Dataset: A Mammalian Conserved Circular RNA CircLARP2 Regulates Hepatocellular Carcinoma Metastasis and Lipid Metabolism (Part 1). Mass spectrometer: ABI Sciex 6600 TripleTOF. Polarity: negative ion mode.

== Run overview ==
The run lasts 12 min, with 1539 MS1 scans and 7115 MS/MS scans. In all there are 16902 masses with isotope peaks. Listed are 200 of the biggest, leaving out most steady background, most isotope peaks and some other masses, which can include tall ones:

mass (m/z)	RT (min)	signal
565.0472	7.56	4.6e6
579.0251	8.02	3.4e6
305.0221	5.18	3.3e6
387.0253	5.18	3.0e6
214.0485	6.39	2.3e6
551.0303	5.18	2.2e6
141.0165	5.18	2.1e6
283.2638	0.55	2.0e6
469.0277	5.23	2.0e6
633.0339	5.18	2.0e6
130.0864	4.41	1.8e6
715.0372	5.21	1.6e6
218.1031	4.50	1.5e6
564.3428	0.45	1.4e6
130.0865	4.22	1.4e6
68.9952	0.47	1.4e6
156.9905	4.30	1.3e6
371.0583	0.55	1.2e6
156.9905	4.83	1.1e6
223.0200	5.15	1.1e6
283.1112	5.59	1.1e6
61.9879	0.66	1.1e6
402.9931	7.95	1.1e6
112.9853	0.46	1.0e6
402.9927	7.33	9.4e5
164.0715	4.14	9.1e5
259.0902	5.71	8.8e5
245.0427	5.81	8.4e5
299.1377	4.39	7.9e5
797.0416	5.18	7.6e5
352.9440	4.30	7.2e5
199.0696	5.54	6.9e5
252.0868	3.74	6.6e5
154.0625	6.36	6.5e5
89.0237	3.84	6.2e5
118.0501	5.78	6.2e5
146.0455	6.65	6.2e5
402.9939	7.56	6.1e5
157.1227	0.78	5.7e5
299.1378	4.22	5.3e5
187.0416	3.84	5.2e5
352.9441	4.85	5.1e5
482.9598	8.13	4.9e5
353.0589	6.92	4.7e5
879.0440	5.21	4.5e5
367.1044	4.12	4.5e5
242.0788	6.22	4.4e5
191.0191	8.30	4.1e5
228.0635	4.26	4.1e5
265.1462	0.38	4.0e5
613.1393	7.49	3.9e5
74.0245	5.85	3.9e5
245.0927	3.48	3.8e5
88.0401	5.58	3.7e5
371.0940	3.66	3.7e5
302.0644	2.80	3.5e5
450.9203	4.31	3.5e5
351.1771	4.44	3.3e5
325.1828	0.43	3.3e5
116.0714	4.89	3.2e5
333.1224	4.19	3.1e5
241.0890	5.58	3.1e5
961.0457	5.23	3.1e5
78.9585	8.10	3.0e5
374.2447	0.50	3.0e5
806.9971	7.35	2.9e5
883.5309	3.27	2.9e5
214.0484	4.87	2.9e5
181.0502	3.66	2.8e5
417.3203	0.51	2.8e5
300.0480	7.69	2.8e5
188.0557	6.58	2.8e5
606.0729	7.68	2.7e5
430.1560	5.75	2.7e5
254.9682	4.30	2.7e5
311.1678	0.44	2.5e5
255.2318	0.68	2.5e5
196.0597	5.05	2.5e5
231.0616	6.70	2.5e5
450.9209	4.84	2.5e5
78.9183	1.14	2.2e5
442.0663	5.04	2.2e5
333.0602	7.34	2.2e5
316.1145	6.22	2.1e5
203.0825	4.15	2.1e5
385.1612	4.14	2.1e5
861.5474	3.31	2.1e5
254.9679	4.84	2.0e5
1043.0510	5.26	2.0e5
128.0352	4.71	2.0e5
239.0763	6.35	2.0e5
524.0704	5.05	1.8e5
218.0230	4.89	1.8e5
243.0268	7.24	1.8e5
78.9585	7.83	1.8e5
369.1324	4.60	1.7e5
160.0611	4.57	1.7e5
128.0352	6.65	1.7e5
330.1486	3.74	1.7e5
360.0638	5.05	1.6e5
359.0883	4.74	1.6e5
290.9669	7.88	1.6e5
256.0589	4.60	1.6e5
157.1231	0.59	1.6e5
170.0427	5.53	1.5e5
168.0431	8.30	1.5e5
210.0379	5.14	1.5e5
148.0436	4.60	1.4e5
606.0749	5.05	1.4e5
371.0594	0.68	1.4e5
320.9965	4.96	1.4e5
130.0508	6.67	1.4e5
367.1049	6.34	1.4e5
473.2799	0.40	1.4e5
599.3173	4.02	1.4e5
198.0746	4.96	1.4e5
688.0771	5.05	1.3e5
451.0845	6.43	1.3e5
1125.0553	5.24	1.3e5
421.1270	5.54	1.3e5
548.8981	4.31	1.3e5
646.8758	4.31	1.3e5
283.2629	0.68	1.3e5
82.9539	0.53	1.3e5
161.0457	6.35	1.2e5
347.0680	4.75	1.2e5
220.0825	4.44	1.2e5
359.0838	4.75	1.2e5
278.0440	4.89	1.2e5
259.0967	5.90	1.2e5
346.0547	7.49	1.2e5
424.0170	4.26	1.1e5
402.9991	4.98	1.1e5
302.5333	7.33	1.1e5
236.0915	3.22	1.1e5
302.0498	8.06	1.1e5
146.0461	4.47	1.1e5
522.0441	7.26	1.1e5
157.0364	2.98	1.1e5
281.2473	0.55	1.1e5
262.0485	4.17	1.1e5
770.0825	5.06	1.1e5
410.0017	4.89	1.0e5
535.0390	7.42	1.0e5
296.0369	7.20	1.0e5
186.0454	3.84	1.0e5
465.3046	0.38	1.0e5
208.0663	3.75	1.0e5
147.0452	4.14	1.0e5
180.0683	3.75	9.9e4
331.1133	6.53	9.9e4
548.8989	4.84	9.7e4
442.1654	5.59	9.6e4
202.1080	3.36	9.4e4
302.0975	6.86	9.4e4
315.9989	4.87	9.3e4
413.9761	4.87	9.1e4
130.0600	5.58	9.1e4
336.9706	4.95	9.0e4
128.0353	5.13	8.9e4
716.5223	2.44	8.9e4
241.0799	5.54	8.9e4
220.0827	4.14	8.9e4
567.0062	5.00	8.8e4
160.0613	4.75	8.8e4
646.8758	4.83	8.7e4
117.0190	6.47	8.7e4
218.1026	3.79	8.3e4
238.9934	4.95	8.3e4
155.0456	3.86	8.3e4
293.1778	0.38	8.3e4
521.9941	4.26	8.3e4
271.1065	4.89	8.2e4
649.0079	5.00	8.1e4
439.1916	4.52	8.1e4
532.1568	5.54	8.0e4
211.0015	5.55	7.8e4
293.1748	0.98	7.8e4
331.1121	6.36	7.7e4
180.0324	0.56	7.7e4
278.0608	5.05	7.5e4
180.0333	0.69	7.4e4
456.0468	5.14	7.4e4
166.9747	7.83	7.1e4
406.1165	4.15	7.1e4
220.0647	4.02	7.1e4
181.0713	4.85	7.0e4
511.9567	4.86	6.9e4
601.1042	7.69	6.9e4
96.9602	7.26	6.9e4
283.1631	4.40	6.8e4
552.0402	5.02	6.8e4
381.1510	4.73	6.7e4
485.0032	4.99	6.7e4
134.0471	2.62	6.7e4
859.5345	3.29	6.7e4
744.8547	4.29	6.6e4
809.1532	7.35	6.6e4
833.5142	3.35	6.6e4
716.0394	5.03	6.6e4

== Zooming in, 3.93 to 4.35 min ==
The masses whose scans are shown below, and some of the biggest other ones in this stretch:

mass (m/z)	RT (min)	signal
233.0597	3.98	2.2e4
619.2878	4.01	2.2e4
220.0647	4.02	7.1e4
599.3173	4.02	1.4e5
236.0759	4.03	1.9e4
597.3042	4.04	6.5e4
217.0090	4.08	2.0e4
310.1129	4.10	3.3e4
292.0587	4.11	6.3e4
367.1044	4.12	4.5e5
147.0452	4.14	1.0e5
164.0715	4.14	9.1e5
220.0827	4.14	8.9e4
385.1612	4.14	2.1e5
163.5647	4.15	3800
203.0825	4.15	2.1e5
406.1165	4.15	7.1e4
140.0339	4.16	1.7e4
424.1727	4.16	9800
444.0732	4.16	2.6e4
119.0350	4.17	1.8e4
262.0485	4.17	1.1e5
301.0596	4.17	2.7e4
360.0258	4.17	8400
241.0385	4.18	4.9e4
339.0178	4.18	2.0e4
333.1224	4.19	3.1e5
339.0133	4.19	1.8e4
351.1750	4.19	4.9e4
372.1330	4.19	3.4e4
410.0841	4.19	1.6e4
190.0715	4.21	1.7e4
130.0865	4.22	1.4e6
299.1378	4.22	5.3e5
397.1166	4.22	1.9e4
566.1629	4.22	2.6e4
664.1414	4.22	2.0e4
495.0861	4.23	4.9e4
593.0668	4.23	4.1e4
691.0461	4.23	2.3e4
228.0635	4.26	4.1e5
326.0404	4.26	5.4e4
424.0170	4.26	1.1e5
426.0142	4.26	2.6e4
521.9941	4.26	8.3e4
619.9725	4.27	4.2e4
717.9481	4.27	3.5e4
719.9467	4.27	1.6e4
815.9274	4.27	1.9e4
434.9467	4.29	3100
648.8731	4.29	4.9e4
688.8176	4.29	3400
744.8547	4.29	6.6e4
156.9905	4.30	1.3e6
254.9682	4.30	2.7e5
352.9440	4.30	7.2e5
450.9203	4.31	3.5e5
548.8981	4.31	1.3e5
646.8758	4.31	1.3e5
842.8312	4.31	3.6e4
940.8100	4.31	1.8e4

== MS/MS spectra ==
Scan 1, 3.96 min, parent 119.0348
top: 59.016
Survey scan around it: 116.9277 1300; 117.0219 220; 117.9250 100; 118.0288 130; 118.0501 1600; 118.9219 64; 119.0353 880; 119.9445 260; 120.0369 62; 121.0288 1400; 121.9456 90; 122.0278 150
The ion is C4H7O4-. This scan alone may not settle the call. Much of the strong signal is not assigned to this ion.

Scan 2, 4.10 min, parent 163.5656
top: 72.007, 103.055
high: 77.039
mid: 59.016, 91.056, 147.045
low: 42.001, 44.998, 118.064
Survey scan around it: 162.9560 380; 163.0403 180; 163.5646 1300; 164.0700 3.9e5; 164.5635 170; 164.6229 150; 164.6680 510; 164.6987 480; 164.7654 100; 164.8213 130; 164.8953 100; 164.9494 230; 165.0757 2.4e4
Formula: undetermined. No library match. The spectrum may be mixed.

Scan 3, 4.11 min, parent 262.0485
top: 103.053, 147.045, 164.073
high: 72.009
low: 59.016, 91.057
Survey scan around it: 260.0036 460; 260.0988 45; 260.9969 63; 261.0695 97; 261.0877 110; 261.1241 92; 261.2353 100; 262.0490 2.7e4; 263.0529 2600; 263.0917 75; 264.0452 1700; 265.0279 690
Mass differences fit H3PO4 to 164.073. Small ions: 72.009 C2H2NO2-. Formula: undetermined. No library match.

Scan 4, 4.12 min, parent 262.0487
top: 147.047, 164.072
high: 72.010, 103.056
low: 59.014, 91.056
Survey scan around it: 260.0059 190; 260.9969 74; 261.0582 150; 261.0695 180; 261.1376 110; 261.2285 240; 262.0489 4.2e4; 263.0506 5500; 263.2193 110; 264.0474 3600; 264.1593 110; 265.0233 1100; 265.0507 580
Mass differences fit H3PO4 to 164.072. Candidate ion formulas, none certain: C9H13NO6P-, score 0.87; C10H13ClNO5-, score 0.11. The first would be C9H14NO6P as [M-H]-. Assuming C9H13NO6P-: assigned product ions: 164.072 C9H10NO2-, 103.056 C8H7-, 91.056 C7H7-, 72.010 C2H2NO2-. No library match.

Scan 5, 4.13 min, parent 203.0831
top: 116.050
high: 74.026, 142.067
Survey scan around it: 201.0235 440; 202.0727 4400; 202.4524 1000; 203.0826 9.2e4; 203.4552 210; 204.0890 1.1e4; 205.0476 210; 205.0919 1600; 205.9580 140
Peaks explained: 142.067 C10H8N-, 116.050 C8H6N-, 74.026 C2H4NO2-. The ion is C11H11N2O2-. Confidence 1.00.

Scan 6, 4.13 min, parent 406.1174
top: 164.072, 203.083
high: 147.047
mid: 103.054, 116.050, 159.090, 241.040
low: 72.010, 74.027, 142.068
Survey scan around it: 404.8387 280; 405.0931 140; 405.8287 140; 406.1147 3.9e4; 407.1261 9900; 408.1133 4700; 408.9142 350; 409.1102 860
Candidate ion formulas, none certain: C19H21ClN3O5-, score 0.16. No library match.

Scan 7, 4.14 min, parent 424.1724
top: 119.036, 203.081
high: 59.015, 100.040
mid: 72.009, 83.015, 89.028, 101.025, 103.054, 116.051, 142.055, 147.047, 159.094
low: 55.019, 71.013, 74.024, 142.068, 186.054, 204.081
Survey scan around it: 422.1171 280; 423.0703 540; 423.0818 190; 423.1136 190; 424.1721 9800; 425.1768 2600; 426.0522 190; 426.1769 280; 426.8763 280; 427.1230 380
Assigned product ions: 119.036 C4H7O4-, 59.015 C2H3O2-. Tentative composition C19H26N3O8-. Confidence 0.67.

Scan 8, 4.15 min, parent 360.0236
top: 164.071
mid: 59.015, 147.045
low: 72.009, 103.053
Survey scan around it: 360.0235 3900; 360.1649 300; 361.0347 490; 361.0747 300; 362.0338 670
Assigned product ions: 164.071 C9H10NO2-, 147.045 C9H7O2-, 59.015 C2H3O2-. Tentative composition C17H15BrNO3-. Confidence 0.59.
Candidates for C17H16BrNO3 [M-H]-, with the chance of each: 2-[[2-(3-bromophenyl)acetyl]amino]-3-phenylpropanoic acid, O=C(Cc1cccc(Br)c1)NC(Cc1ccccc1)C(=O)O (11%); O=C(Cc1ccccc1Br)NC(Cc1ccccc1)C(=O)O (in silico) (5%); 2-[[2-(4-bromophenyl)acetyl]amino]-3-phenylpropanoic acid, O=C(Cc1ccc(Br)cc1)NC(Cc1ccccc1)C(=O)O (3%); other (81%)

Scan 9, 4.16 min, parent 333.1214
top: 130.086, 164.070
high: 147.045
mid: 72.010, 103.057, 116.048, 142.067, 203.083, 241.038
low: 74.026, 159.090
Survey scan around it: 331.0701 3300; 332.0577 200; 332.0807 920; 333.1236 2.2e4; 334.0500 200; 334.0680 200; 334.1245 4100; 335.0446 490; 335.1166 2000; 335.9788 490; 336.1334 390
Small ions: 142.067 C10H8N-, 72.010 C2H2NO2-. Candidate ion formulas, none certain: C15H17N4O5-, score 0.11. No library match.

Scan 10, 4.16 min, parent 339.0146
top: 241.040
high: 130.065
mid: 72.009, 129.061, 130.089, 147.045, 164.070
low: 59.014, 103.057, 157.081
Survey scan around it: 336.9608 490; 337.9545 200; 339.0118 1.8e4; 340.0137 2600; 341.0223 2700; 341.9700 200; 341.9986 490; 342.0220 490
Mass differences fit H3PO4 to 241.040. Small ions: 72.009 C2H2NO2-. Formula: undetermined. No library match.

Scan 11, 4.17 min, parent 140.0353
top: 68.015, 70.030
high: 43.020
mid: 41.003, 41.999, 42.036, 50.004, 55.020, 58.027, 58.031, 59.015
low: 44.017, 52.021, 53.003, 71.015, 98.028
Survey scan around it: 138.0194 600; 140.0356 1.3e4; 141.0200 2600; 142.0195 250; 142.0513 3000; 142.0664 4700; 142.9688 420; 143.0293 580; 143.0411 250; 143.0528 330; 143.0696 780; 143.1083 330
Likely formula C6H7NO3 ([M-H]-, ion C6H6NO3-). Confidence 0.93.

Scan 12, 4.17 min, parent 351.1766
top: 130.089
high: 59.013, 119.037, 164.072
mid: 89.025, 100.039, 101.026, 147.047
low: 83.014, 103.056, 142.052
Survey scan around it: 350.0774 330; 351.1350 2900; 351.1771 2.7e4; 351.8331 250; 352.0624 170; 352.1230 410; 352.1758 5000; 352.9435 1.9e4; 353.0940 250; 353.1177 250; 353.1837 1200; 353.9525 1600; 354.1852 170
Peaks explained: 164.072 C9H10NO2-, 89.025 C3H5O3-, 59.013 C2H3O2-. Tentative composition C14H27N2O8-.

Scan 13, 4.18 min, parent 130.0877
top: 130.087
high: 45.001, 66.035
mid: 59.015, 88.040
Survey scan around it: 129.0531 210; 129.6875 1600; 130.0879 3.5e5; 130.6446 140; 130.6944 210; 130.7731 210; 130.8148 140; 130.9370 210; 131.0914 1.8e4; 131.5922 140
Mass differences fit C3H6 to 88.040. The ion is C6H12NO2-. Possibly formed in the source. Confidence 0.99.

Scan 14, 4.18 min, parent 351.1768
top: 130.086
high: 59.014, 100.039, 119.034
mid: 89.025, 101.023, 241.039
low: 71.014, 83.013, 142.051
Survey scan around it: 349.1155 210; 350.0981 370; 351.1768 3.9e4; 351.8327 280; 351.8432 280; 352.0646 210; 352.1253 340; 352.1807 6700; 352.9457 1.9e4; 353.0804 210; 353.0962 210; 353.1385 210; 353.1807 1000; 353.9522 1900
Assigned ions: 119.034 C4H7O4-, 101.023 C4H5O3-, 89.025 C3H5O3-, 59.014 C2H3O2-. Tentative composition C14H27N2O8-.

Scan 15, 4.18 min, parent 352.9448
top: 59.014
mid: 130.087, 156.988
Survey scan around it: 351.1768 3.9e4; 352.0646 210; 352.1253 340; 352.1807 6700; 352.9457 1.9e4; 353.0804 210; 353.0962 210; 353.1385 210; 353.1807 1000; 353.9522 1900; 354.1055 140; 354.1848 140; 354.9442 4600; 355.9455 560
Reads as salt cluster ion (C6H12O10PK2-). Confidence 0.95.

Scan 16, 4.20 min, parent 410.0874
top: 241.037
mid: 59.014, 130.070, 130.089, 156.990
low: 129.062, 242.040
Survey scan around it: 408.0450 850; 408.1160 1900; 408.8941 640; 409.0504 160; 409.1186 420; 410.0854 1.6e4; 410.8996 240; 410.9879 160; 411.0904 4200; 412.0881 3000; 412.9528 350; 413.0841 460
Small ions: 59.014 C2H3O2-. Candidate ion formulas, none certain: C13H20N3O10S-, score 0.20. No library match.

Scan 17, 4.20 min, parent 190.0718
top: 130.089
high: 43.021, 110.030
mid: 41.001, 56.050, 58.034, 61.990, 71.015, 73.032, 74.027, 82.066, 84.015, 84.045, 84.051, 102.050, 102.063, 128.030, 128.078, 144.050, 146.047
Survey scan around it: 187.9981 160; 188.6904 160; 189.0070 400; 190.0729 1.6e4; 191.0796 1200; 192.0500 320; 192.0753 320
Fragments: 146.047 C5H8NO4-, 84.045 C4H6NO-, 82.066 C5H8N-, 56.050 C3H6N-. Likely formula C7H13NO5 ([M-H]-, ion C7H12NO5-). Much of the strong signal is not assigned to this ion.

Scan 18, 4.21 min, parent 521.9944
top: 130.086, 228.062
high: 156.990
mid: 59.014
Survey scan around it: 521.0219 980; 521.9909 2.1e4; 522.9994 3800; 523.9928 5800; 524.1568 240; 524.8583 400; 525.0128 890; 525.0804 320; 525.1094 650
Small ions: 59.014 C2H3O2-. Formula: undetermined. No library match.

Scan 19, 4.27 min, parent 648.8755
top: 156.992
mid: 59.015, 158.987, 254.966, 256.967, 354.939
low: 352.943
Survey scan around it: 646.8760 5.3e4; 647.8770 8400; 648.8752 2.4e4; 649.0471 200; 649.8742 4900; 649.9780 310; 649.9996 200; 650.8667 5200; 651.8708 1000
Reads as salt cluster ion (C11H13O18Na6K2-). Confidence 0.74.

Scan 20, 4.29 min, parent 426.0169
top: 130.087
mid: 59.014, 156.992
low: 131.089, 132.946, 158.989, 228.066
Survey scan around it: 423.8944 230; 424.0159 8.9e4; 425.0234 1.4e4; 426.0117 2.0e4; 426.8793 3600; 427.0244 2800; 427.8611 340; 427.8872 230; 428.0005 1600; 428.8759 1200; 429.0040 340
Small ions: 59.014 C2H3O2-. Candidate ion formulas, none certain: C15H18Cl2NO7S-, score 0.11. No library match.

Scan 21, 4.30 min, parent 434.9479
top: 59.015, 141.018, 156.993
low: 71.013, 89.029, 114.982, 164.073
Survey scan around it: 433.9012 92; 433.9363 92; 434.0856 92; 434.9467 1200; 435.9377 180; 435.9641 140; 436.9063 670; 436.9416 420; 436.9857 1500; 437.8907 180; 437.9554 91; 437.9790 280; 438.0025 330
Reads as salt cluster ion (C8H15O12PNaK2-). Confidence 0.86.

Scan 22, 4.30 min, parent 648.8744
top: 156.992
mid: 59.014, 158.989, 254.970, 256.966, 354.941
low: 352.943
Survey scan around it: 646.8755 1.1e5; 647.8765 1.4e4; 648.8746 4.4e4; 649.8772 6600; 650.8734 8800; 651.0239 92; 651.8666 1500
Reads as salt cluster ion (C11H13O18Na6K2-). Confidence 0.74.

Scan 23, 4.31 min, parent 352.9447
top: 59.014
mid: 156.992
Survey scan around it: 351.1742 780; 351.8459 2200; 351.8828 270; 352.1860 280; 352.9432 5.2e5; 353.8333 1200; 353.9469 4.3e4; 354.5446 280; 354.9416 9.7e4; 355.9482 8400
Reads as salt cluster ion (C6H12O10PK2-). Confidence 0.96.

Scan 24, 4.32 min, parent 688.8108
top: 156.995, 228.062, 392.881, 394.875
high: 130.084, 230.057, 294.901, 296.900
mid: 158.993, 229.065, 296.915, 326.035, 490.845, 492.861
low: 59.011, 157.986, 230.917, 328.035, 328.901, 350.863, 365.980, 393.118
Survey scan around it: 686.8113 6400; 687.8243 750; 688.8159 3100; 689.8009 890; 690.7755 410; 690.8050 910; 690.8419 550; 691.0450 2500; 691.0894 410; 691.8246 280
Reads as inorganic or metal-containing ion. This scan alone may not settle the call. Confidence 0.78.

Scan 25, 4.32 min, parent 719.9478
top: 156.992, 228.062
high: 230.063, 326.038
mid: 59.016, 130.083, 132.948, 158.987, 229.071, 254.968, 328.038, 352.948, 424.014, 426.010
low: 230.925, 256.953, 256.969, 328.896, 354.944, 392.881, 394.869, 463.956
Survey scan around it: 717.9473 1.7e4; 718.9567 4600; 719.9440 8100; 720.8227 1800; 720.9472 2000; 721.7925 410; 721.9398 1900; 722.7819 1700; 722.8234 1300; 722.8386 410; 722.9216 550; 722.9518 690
Candidate ion formulas, none certain: C19H16NO25P2-, score 0.12. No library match.

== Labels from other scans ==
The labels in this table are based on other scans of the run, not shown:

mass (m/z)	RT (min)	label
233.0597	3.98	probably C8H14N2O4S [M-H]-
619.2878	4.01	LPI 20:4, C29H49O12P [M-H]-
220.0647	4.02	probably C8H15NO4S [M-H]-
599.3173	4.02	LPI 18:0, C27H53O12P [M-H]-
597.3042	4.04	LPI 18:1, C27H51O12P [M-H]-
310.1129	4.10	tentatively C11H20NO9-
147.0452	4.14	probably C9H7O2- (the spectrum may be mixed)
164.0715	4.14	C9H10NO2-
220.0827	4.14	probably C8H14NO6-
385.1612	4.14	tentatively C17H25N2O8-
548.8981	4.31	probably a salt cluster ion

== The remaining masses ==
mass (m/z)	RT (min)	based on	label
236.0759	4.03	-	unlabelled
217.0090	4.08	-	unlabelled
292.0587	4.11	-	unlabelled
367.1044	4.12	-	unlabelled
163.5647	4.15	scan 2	unlabelled
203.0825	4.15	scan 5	C11H11N2O2-
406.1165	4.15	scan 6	unlabelled
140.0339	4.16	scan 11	probably C6H7NO3 [M-H]-
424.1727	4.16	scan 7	tentatively C19H26N3O8-
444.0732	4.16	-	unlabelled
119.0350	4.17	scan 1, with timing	C4H7O4-, probably an in-source fragment of the molecule that gives 424.1727 (tentatively C19H26N3O8-)
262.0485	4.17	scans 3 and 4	unlabelled
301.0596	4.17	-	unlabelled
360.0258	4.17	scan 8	tentatively C17H15BrNO3-
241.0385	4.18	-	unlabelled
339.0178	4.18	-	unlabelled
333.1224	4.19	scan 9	unlabelled
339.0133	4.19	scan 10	unlabelled
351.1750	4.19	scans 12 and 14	tentatively C14H27N2O8-
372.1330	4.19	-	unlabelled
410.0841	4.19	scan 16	unlabelled
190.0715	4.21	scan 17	probably C7H13NO5 [M-H]- (the spectrum may be mixed)
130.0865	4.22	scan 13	C6H12NO2-
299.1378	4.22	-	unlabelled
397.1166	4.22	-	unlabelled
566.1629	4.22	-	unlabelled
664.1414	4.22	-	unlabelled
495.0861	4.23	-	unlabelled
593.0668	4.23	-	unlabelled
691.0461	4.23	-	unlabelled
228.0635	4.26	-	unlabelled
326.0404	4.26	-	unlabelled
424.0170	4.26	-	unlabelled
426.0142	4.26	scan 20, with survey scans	probably an isotope peak of 424.0170
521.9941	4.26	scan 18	unlabelled
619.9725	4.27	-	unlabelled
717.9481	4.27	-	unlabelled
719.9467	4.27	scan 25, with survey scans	probably an isotope peak of 717.9481
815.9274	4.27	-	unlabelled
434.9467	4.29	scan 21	probably a salt cluster ion
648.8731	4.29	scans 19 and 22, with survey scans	probably an isotope peak of 646.8758
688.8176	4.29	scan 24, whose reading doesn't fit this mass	unlabelled
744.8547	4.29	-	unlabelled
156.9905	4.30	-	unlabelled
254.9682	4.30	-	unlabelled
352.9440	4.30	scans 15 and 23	probably a salt cluster ion
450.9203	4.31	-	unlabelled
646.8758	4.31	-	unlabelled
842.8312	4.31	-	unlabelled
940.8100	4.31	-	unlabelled